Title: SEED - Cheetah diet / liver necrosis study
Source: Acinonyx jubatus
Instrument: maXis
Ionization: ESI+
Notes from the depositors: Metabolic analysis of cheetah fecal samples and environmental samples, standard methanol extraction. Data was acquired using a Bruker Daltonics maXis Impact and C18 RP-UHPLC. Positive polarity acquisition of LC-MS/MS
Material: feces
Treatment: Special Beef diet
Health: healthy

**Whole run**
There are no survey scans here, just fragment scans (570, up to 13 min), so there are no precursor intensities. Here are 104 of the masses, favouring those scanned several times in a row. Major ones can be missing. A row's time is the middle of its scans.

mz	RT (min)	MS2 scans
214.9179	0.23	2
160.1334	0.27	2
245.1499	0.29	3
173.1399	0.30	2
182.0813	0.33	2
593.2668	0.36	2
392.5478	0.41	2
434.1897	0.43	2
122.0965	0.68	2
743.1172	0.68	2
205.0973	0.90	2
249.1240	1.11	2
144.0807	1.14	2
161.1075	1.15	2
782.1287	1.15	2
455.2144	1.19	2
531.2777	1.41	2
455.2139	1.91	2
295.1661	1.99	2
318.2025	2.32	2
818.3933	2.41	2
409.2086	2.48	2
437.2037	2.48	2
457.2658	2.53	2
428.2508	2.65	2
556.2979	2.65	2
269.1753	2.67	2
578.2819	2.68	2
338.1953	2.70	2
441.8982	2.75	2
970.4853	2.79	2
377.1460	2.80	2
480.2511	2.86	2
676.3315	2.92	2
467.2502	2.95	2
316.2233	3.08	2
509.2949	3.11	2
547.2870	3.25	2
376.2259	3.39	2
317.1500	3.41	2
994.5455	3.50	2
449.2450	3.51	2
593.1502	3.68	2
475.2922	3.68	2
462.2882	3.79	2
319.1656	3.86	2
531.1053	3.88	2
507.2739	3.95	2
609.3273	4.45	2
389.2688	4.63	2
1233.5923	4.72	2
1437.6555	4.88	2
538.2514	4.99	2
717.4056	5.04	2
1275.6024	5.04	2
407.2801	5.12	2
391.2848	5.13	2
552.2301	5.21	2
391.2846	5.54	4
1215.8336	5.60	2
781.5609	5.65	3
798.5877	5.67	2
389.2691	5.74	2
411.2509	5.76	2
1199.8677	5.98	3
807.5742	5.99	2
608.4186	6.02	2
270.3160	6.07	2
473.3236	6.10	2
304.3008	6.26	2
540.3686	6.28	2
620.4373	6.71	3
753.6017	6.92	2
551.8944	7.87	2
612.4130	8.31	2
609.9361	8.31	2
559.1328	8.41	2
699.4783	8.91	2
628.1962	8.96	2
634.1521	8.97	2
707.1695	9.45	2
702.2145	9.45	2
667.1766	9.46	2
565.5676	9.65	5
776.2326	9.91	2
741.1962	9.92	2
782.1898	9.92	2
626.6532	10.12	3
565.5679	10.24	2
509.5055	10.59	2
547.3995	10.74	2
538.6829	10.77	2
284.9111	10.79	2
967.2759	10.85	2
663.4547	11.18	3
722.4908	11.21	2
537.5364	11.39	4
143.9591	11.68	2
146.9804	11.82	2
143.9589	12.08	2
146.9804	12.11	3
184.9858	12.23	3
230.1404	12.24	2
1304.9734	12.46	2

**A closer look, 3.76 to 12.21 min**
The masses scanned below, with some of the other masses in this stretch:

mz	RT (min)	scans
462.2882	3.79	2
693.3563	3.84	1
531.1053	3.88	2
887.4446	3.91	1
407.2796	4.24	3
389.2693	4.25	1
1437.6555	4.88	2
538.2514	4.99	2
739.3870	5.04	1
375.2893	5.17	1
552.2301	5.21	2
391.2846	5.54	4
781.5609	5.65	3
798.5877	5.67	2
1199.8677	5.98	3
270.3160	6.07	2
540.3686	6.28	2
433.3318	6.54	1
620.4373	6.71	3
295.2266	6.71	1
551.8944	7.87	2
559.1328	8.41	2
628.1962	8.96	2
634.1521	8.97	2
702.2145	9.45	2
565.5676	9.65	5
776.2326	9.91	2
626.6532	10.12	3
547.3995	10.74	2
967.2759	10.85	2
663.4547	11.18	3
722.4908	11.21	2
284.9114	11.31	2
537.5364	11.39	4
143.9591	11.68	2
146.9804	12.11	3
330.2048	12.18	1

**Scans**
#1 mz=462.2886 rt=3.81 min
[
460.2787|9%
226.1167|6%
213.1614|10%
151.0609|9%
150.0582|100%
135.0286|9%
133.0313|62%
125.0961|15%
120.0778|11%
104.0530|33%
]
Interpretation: Ion formula probably C23H44NO6S+.
Annotated peaks: 150.0582 = C5H12NO2S+ | 135.0286 = C4H7O5+ | 133.0313 = C5H9O2S+ | 125.0961 = C8H13O+ | 104.0530 = C4H10NS+

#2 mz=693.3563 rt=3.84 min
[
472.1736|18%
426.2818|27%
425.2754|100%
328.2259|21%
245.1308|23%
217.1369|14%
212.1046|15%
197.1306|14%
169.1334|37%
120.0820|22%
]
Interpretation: By mass alone: 169.1334 C9H17N2O+. No confident formula. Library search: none.

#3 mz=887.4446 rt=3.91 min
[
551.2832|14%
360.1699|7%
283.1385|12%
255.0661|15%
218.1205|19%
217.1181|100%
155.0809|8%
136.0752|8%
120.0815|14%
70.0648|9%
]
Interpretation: By mass alone: 70.0648 C4H8N+. No confident formula. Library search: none.

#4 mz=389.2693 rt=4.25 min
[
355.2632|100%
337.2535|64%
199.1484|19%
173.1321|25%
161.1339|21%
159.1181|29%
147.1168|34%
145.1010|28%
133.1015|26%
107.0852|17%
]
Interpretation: Composition C24H37O4+; not identified further.
Annotated peaks: 199.1484 = C15H19+ | 173.1321 = C13H17+ | 147.1168 = C11H15+ | 145.1010 = C11H13+ | 133.1015 = C10H13+ | 107.0852 = C8H11+

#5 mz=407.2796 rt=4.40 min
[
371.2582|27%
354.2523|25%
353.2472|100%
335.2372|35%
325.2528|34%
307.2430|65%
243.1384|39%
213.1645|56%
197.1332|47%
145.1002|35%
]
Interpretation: [M+H]+, C24H38O5, CC(CCC(=O)O)C1CCC2C3C(O)CC4CC(O)CCC4(C)C3CC(=O)C12C, 3-alpha-7-beta-12-keto [level 2].
Annotated peaks: 371.2582 = C24H35O3+ loss of 2 H2O | 353.2472 = C24H33O2+ loss of 3 H2O | 335.2372 = C24H31O+ | 325.2528 = C23H33O+ | 307.2430 = C23H31+ | 213.1645 = C16H21+ | 197.1332 = C15H17+ | 145.1002 = C11H13+

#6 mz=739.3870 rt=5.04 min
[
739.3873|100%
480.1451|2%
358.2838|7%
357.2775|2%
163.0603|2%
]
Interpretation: Likely formula C36H60O14 ([M+Na]+, ion C36H60NaO14+). Another ion of the same compound would help confirm this.
Annotated peaks: 739.3873 = C36H60NaO14+ (precursor) | 163.0603 = C6H11O5+

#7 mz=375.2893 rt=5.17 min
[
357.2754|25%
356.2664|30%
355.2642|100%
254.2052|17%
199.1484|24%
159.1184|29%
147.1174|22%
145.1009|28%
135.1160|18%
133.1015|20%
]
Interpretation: Composition C24H39O3+; not identified further.

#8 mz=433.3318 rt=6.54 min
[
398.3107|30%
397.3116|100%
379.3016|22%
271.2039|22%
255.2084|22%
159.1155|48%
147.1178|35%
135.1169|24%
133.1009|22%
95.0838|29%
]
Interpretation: Composition C27H45O4+; not identified further. This scan alone may not settle the call.

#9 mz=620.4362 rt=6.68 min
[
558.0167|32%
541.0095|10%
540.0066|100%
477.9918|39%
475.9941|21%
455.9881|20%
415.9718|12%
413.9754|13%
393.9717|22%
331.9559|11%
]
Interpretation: Ion formula probably C32H62NO10+. This spectrum alone may not be enough to confirm it. Much of the strong signal is not assigned to this ion.

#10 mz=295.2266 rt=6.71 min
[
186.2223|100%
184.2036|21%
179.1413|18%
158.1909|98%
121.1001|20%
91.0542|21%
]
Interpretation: Composition C18H31O3+; not identified further. This scan alone may not settle the call. Much of the strong signal is not assigned to this ion.

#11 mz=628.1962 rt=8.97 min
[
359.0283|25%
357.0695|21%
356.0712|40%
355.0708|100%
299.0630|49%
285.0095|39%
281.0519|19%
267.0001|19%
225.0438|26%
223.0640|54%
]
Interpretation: No confident formula. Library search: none.

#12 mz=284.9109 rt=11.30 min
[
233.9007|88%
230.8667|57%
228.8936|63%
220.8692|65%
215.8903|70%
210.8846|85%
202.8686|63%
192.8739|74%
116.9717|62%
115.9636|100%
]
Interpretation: Likely inorganic or metal-containing ion.

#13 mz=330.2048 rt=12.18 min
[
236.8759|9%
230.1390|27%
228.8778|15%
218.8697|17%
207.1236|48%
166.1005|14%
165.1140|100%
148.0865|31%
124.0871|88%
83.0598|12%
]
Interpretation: By mass alone: 124.0871 C6H10N3+, 83.0598 C4H7N2+. No confident formula. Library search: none.

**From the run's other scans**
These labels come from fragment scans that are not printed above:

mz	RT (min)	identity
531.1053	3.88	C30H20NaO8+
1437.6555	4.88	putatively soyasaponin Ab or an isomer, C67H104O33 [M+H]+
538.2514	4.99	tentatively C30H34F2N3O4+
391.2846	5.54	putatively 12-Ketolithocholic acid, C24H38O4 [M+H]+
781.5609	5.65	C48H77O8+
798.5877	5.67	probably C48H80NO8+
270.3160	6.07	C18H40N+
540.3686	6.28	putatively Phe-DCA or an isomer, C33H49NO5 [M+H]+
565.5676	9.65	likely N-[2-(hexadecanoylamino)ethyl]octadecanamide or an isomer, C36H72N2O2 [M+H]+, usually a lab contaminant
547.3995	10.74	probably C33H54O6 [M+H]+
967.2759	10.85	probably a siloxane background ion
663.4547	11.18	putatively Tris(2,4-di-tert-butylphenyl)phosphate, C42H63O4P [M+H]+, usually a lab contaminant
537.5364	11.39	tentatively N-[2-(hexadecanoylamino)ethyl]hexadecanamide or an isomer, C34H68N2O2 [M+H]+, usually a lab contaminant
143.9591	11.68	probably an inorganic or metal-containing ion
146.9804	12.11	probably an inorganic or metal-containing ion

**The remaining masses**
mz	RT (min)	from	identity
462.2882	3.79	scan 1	tentatively C23H44NO6S+
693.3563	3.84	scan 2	no label
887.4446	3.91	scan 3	no label
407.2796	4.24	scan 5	putatively 3-alpha-7-beta-12-keto, C24H38O5 [M+H]+
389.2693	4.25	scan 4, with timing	probably [M+H-H2O]+ of the molecule that gives 407.2796 (putatively 3-alpha-7-beta-12-keto)
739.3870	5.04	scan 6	probably C36H60O14 [M+Na]+
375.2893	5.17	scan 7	probably C24H39O3+
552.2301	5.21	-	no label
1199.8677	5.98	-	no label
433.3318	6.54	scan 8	probably C27H45O4+
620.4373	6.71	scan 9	tentatively C32H62NO10+ (the spectrum may be mixed)
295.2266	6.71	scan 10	probably C18H31O3+ (the spectrum may be mixed)
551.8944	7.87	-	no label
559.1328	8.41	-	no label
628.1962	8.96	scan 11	no label
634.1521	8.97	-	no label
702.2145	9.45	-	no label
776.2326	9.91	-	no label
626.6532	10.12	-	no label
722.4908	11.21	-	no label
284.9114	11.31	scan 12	probably an inorganic or metal-containing ion
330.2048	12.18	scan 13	no label

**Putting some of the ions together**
- At 4.24 min, 2 masses probably come from one molecule, putatively 3-alpha-7-beta-12-keto (C24H38O5): 407.2796 [M+H]+ and 389.2693 [M+H-H2O]+.